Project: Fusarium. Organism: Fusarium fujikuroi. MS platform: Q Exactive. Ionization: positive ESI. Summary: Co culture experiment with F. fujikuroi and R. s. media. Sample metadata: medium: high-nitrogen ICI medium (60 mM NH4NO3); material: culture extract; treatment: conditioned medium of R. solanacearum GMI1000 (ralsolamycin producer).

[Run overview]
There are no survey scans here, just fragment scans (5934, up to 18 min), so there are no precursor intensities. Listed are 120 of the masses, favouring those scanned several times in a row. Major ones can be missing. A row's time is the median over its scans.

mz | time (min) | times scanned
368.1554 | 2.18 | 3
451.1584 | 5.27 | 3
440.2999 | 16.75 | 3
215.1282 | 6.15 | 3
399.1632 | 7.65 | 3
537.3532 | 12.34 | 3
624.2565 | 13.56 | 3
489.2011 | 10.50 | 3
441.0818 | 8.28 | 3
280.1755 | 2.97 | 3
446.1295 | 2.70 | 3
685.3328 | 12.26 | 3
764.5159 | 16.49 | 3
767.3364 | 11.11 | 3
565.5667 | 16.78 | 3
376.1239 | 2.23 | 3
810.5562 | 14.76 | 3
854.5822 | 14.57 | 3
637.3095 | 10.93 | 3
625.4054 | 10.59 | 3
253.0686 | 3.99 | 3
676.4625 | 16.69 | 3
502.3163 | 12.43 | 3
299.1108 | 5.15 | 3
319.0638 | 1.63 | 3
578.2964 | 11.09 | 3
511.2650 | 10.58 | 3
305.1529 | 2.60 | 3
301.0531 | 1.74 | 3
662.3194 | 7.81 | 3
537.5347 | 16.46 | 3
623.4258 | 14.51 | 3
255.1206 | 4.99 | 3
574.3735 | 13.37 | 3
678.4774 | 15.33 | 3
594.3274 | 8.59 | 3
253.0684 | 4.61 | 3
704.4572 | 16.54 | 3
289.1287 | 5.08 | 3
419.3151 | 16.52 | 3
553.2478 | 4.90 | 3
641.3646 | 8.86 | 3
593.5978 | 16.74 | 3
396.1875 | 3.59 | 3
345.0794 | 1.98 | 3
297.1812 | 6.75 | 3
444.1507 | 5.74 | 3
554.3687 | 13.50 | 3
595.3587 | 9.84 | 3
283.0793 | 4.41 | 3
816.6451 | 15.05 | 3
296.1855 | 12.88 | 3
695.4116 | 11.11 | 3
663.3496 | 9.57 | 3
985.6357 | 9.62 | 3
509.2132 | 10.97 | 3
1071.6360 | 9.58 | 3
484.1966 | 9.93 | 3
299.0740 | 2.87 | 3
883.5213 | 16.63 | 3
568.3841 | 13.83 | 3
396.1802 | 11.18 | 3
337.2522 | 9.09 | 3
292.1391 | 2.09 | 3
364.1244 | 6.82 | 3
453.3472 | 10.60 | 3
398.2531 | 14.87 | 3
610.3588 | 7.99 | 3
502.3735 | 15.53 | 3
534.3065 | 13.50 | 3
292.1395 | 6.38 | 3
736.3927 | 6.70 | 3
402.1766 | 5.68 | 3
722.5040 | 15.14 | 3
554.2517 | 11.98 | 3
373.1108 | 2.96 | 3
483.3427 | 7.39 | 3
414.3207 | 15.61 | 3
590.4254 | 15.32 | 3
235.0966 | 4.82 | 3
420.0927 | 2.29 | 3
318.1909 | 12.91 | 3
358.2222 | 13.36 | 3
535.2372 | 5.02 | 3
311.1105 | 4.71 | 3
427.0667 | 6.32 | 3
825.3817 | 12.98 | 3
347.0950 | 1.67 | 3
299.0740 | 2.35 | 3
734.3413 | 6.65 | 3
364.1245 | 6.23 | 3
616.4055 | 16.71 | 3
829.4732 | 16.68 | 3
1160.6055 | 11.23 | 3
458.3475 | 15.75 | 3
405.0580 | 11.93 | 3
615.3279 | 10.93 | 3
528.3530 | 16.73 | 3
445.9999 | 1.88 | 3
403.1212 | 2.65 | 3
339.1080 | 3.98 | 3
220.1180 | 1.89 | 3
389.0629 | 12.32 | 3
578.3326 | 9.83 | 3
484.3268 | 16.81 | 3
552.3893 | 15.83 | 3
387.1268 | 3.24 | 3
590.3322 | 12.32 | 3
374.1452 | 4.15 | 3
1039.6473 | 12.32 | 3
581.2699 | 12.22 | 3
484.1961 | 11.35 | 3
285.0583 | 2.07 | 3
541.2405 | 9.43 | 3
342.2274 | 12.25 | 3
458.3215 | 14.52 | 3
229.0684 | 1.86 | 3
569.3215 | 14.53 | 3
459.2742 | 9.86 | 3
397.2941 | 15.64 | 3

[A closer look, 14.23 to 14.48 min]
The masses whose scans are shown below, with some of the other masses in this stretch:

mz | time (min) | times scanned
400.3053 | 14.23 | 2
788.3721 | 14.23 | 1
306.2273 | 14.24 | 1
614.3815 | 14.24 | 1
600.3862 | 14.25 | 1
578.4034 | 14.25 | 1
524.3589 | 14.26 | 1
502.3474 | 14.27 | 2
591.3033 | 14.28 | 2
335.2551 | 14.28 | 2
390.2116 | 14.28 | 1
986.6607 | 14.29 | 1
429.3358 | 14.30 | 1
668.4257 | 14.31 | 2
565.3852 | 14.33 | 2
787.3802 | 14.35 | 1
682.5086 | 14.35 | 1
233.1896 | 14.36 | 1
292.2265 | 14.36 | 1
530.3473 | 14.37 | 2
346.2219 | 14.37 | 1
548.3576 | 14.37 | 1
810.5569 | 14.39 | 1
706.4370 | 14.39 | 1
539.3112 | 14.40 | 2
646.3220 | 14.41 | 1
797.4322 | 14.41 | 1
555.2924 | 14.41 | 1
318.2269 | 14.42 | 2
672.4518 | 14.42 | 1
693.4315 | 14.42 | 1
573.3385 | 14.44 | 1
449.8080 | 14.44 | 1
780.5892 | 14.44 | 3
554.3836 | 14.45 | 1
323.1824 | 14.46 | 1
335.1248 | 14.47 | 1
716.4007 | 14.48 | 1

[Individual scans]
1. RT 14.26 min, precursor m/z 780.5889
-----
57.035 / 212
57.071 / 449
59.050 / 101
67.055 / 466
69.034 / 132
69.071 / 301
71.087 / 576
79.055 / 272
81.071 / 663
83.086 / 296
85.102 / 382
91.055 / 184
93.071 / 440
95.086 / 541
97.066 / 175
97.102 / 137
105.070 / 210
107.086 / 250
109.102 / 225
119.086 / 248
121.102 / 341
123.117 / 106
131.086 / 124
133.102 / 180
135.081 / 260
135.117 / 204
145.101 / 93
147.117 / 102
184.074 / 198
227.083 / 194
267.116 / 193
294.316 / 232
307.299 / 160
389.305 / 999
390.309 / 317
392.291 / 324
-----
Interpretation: The ion is C45H83NO7P+. Class: Glycerophospholipids.
Peak assignments:
  57.035: C3H5O+
  57.071: C4H9+
  59.050: C3H7O+
  67.055: C5H7+
  69.034: C4H5O+
  69.071: C5H9+
  71.087: C5H11+
  79.055: C6H7+
  81.071: C6H9+
  83.086: C6H11+
  85.102: C6H13+
  91.055: C7H7+
  93.071: C7H9+
  95.086: C7H11+
  97.066: C6H9O+
  97.102: C7H13+
  105.070: C8H9+
  107.086: C8H11+
  109.102: C8H13+
  119.086: C9H11+
  121.102: C9H13+
  123.117: C9H15+
  131.086: C10H11+
  133.102: C10H13+
  135.081: C9H11O+
  135.117: C10H15+
  145.101: C11H13+
  147.117: C11H15+
  184.074: C5H15NO4P+
  267.116: C14H20O3P+
  294.316: C20H40N+
  307.299: C21H39O+

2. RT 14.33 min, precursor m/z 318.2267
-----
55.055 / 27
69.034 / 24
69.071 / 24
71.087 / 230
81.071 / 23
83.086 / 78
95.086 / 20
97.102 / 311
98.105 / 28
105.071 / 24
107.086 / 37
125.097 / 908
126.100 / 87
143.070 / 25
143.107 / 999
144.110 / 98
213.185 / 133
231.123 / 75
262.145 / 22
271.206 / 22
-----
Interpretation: C16H32NO5+; most likely C16H28O5 as [M+NH4]+. No structure assigned.
Peak assignments:
  71.087: C5H11+
  83.086: C6H11+
  97.102: C7H13+
  125.097: C8H13O+
  143.107: C8H15O2+
  213.185: C13H25O2+
  231.123: C11H19O5+

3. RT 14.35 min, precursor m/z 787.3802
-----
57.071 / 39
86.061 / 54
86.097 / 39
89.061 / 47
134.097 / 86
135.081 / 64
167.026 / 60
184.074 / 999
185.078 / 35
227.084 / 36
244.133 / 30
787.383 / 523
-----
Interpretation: Low-mass fragments fit 135.081 C9H11O+, 134.097 C9H12N+, 86.061 C4H8NO+. No confident formula. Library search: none.

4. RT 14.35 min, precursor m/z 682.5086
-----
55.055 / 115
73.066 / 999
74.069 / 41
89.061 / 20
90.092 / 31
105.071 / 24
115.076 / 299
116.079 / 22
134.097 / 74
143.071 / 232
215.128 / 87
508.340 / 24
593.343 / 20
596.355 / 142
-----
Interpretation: Low-mass fragments fit 134.097 C9H12N+, 115.076 C6H11O2+. No confident formula. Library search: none.

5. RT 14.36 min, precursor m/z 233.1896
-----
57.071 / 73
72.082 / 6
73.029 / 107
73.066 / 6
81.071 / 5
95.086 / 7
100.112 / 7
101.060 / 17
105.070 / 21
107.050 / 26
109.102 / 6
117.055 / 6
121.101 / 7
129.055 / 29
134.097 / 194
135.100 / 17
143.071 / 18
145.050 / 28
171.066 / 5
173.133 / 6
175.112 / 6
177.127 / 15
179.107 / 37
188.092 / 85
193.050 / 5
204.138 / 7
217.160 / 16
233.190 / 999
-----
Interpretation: Best ion formula, uncertain: C16H25O+. This spectrum alone may not be enough to confirm it.

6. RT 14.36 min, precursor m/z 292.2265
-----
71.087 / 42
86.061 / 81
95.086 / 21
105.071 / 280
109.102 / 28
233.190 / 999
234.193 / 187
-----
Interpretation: The ion is C18H30NO2+.
Peak assignments:
  71.087: C5H11+
  86.061: C4H8NO+
  105.071: C8H9+
  233.190: C16H25O+

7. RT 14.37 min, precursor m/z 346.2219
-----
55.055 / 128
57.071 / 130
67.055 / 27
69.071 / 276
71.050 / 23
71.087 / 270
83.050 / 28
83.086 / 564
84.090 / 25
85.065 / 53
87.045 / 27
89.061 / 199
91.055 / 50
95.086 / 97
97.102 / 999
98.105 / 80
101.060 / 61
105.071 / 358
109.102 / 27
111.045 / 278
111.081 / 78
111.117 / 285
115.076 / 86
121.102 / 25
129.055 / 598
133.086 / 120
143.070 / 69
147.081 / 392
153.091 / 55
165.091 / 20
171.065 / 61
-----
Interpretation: C17H32NO6+; most likely C17H28O6 as [M+NH4]+. No structure assigned.
Peak assignments:
  55.055: C4H7+
  57.071: C4H9+
  69.071: C5H9+
  71.087: C5H11+
  83.086: C6H11+
  85.065: C5H9O+
  89.061: C4H9O2+
  91.055: C7H7+
  95.086: C7H11+
  97.102: C7H13+
  101.060: C5H9O2+
  105.071: C8H9+
  111.045: C6H7O2+
  111.081: C7H11O+
  111.117: C8H15+
  115.076: C6H11O2+
  129.055: C6H9O3+
  133.086: C6H13O3+
  147.081: C10H11O+
  153.091: C9H13O2+
  171.065: C8H11O4+

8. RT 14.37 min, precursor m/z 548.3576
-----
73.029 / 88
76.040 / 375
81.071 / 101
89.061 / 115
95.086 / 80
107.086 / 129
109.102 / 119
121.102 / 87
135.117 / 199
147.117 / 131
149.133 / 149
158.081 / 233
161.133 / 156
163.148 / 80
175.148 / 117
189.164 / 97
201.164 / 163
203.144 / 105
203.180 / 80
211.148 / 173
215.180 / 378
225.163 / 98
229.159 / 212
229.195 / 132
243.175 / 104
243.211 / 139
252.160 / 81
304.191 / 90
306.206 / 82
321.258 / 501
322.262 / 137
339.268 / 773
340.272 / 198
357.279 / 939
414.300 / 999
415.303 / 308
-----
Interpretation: C31H50NO7+; most likely C31H49NO7 as [M+H]+. No structure assigned. Class: Steroids and steroid derivatives.
Peak assignments:
  73.029: C3H5O2+
  76.040: C2H6NO2+
  81.071: C6H9+
  95.086: C7H11+
  107.086: C8H11+
  109.102: C8H13+
  121.102: C9H13+
  135.117: C10H15+
  147.117: C11H15+
  149.133: C11H17+
  158.081: C7H12NO3+
  161.133: C12H17+
  163.148: C12H19+
  175.148: C13H19+
  189.164: C14H21+
  201.164: C15H21+
  203.144: C14H19O+
  203.180: C15H23+
  211.148: C16H19+
  215.180: C16H23+
  229.159: C16H21O+
  243.175: C17H23O+
  243.211: C18H27+
  252.160: C14H22NO3+
  304.191: C18H26NO3+
  306.206: C18H28NO3+
  321.258: C24H33+
  339.268: C24H35O+
  357.279: C24H37O2+
  414.300: C26H40NO3+
Ranked candidates for C31H49NO7 [M+H]+:
  CC(=O)CCC(=O)OC1CCC2(C)C(CCC3C2CC(O)C2(C)C(C(C)CCC(=O)NCC(=O)O)CCC32)C1 (in silico): 0.10
  CC(=O)CCC(=O)OC1CC2C(CCC3CC(O)CCC32C)C2CCC(C(C)CCC(=O)NCC(=O)O)C12C (in silico): 0.04
  none of these: 0.86

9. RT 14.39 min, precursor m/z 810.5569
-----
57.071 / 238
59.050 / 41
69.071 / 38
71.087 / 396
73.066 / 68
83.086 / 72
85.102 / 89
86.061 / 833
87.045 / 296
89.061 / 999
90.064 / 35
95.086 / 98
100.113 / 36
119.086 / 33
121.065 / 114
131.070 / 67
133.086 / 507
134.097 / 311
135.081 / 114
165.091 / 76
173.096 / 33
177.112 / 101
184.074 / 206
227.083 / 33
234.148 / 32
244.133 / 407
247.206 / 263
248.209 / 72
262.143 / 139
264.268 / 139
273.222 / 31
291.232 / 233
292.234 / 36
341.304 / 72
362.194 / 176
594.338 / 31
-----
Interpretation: Low-mass fragments fit 135.081 C9H11O+, 134.097 C9H12N+, 133.086 C6H13O3+, 121.065 C8H9O+, 95.086 C7H11+, 89.061 C4H9O2+, 87.045 C4H7O2+, 86.061 C4H8NO+, 85.102 C6H13+, 83.086 C6H11+, 73.066 C4H9O+. Commonly read as 133.086 (polyethylene glycol unit), 89.061 (polyethylene glycol unit), though other structures fit. No confident formula. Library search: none.

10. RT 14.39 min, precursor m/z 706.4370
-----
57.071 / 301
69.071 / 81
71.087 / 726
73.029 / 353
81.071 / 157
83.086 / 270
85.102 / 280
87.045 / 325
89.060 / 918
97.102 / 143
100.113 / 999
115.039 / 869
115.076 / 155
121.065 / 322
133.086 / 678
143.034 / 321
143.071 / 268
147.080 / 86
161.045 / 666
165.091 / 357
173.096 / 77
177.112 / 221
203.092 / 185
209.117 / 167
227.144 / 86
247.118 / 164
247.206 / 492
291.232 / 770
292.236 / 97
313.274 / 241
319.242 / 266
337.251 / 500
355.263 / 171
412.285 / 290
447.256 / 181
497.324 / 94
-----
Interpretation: Low-mass fragments fit 133.086 C6H13O3+, 121.065 C8H9O+, 115.076 C6H11O2+, 115.039 C5H7O3+, 100.113 C6H14N+, 97.102 C7H13+, 89.060 C4H9O2+, 87.045 C4H7O2+, 85.102 C6H13+, 83.086 C6H11+, 81.071 C6H9+, 69.071 C5H9+. Commonly read as 133.086 (polyethylene glycol unit), 89.060 (polyethylene glycol unit), though other structures fit. Ranked ion formulas (unconfirmed): C35H64NO13+ 0.44. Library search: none.

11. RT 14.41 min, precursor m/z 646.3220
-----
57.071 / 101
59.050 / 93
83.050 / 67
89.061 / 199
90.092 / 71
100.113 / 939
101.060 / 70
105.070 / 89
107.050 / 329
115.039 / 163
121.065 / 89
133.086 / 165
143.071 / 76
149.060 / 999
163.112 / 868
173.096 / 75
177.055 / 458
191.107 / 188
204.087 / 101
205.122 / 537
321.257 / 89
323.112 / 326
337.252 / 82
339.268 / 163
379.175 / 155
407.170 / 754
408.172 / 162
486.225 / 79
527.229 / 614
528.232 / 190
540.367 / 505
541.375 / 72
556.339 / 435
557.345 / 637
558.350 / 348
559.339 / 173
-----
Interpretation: Best ion formula, uncertain: C34H48NO11+.
Peak assignments:
  57.071: C4H9+
  59.050: C3H7O+
  83.050: C5H7O+
  89.061: C4H9O2+
  101.060: C5H9O2+
  105.070: C8H9+
  107.050: C7H7O+
  115.039: C5H7O3+
  121.065: C8H9O+
  133.086: C6H13O3+
  149.060: C9H9O2+
  163.112: C11H15O+
  173.096: C12H13O+
  177.055: C10H9O3+
  191.107: C12H15O2+
  204.087: C8H14NO5+
  205.122: C13H17O2+
  321.257: C24H33+
  339.268: C24H35O+
  379.175: C20H27O7+
  407.170: C21H27O8+
  527.229: C29H35O9+
  556.339: C33H48O7+•

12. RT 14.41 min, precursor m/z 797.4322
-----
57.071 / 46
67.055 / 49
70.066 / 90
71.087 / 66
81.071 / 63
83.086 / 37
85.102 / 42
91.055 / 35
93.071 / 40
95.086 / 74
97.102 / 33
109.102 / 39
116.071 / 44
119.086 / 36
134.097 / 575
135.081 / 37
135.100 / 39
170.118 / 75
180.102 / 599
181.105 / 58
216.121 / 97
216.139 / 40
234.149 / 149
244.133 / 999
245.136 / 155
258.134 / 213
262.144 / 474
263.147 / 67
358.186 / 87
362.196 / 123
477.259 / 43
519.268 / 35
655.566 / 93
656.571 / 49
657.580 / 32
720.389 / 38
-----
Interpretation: Low-mass fragments fit 134.097 C9H12N+, 95.086 C7H11+, 81.071 C6H9+. No confident formula. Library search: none.

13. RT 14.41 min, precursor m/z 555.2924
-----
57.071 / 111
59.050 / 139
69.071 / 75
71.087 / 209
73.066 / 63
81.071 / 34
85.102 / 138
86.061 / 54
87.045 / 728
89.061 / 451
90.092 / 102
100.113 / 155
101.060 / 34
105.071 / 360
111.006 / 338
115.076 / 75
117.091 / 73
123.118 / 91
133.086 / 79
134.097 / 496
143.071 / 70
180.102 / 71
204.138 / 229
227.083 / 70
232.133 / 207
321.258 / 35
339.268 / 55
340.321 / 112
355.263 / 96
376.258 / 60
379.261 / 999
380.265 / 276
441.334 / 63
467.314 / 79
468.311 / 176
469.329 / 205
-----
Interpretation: Best ion formula, uncertain: C30H44NaO8+. This ion alone may not settle the call.
Peak assignments:
  57.071: C4H9+
  59.050: C3H7O+
  69.071: C5H9+
  71.087: C5H11+
  73.066: C4H9O+
  85.102: C6H13+
  87.045: C4H7O2+
  105.071: C8H9+
  111.006: C3H4NaO3+
  115.076: C6H11O2+
  117.091: C6H13O2+
  123.118: C9H15+
  379.261: C24H36NaO2+
  467.314: C28H44NaO4+

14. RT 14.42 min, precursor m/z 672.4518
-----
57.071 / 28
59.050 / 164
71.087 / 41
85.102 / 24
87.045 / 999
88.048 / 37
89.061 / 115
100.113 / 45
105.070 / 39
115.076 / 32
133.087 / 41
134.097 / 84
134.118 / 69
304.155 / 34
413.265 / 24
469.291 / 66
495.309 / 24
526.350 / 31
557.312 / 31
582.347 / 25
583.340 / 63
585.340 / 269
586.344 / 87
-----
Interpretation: Best ion formula, uncertain: C32H66NO13+.
Peak assignments:
  59.050: C3H7O+
  71.087: C5H11+
  87.045: C4H7O2+
  89.061: C4H9O2+
  133.087: C6H13O3+
Ranked candidates for C32H62O13 [M+NH4]+:
  CCCCCCCCCC(=O)OCCOCCOCCOCCOCCOCCOCCOCCOCCOCCOC(C)=O: 0.46
  none of these: 0.54

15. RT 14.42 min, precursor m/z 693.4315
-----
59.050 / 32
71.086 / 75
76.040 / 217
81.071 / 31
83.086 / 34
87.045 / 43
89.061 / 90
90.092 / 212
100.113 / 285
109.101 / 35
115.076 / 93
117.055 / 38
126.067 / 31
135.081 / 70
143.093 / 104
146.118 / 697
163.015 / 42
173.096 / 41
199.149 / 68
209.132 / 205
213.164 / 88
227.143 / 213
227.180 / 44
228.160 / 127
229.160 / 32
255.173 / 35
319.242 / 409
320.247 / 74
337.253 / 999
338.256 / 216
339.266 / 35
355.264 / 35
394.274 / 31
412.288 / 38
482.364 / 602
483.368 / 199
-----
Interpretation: Low-mass fragments fit 146.118 C7H16NO2+, 143.093 C5H11N4O+, 135.081 C9H11O+, 115.076 C6H11O2+, 100.113 C6H14N+, 90.092 C4H12NO+, 89.061 C4H9O2+, 76.040 C2H6NO2+, 71.086 C5H11+. Ranked ion formulas (unconfirmed): C37H61N2O10+ 0.26. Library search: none.

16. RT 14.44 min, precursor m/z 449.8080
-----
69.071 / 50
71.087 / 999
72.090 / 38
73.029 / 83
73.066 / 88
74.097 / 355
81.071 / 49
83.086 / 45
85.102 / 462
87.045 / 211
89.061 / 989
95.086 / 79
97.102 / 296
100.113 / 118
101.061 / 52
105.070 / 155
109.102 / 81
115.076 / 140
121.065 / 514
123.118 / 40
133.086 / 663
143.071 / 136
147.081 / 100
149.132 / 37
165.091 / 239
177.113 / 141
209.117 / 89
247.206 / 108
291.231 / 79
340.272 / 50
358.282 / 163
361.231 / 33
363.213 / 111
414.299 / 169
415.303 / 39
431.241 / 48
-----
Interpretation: Low-mass fragments fit 133.086 C6H13O3+, 121.065 C8H9O+, 115.076 C6H11O2+, 109.102 C8H13+, 105.070 C8H9+, 101.061 C5H9O2+, 100.113 C6H14N+, 97.102 C7H13+, 95.086 C7H11+, 89.061 C4H9O2+, 87.045 C4H7O2+, 85.102 C6H13+, 74.097 C4H12N+, 73.066 C4H9O+, 73.029 C3H5O2+. Commonly read as 133.086 (polyethylene glycol unit), 89.061 (polyethylene glycol unit), though other structures fit. No confident formula. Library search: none.

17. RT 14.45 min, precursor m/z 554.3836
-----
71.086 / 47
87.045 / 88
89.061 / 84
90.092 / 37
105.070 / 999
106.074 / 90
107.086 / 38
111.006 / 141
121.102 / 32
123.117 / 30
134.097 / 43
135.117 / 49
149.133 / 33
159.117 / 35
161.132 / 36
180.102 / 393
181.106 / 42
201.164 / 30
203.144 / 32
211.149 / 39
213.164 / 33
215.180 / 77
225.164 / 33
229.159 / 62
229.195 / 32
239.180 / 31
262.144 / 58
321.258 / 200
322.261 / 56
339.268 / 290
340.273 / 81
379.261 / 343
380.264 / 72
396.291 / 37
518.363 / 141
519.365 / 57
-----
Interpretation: C34H52NO5+; most likely C34H51NO5 as [M+H]+. No structure assigned.
Peak assignments:
  71.086: C5H11+
  87.045: C4H7O2+
  105.070: C8H9+
  134.097: C9H12N+
  135.117: C10H15+
  180.102: C10H14NO2+
  215.180: C16H23+
  229.159: C16H21O+
  262.144: C15H20NO3+
  321.258: C24H33+
  339.268: C24H35O+
  518.363: C34H48NO3+
Ranked candidates for C34H51NO5 [M+H]+:
  CC(CCC(=O)NCC(=O)OCCc1ccccc1)C1CCC2C3CCC4CC(O)CCC4(C)C3CC(O)C12C (in silico): 0.11
  CC(CCC(=O)NCC(=O)OCCc1ccccc1)C1CCC2C3C(O)CC4CCCCC4(C)C3CC(O)C12C (in silico): 0.03
  none of these: 0.86

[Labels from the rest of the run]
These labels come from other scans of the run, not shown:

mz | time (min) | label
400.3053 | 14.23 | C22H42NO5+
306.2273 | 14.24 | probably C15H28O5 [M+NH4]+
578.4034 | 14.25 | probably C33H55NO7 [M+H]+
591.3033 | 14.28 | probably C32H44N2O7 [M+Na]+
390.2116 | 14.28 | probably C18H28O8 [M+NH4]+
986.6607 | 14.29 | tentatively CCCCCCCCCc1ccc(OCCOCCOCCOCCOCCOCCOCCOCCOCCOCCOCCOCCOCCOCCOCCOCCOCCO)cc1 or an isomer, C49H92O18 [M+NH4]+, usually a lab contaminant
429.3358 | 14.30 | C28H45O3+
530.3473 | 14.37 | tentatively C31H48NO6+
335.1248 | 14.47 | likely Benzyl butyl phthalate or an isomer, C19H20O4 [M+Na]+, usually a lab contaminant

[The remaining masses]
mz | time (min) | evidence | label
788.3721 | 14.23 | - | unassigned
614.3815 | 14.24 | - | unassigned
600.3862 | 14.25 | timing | probably [M+Na]+ of the molecule that gives 578.4034 (C33H55NO7)
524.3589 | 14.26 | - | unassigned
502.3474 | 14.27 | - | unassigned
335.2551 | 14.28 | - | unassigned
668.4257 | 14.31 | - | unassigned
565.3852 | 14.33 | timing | probably [M+NH4]+ of the molecule that gives 548.3576 (C31H49NO7)
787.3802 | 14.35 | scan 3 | unassigned
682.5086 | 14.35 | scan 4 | unassigned
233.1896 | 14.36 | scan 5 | tentatively C16H25O+
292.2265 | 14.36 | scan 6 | C18H30NO2+
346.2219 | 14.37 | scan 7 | probably C17H28O6 [M+NH4]+
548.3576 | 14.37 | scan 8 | probably C31H49NO7 [M+H]+
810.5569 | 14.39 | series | likely an ethoxylated polymer, one of a series 44.026 Da apart in neutral mass
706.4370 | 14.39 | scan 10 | unassigned
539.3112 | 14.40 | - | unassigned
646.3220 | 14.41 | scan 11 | tentatively C34H48NO11+
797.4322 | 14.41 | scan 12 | unassigned
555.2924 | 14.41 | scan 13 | tentatively C30H44NaO8+
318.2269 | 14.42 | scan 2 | probably C16H28O5 [M+NH4]+
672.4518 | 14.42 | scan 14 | tentatively C32H66NO13+
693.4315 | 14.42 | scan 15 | unassigned
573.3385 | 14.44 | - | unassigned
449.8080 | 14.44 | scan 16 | unassigned
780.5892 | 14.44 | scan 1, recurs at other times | C45H83NO7P+ (perhaps background, or a peak's tail)
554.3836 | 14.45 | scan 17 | probably C34H51NO5 [M+H]+
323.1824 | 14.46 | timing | probably [M+Na]+ of the molecule that gives 318.2269 (C16H28O5)
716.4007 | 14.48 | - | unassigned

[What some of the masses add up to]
- At 14.25 min, 2 masses probably come from one molecule, C33H55NO7: 578.4034 [M+H]+ and 600.3862 [M+Na]+.
- At 14.37 min, 2 masses probably come from one molecule, C31H49NO7: 548.3576 [M+H]+ and 565.3852 [M+NH4]+.
- At 14.42 min, 2 masses probably come from one molecule, C16H28O5: 318.2269 [M+NH4]+ and 323.1824 [M+Na]+.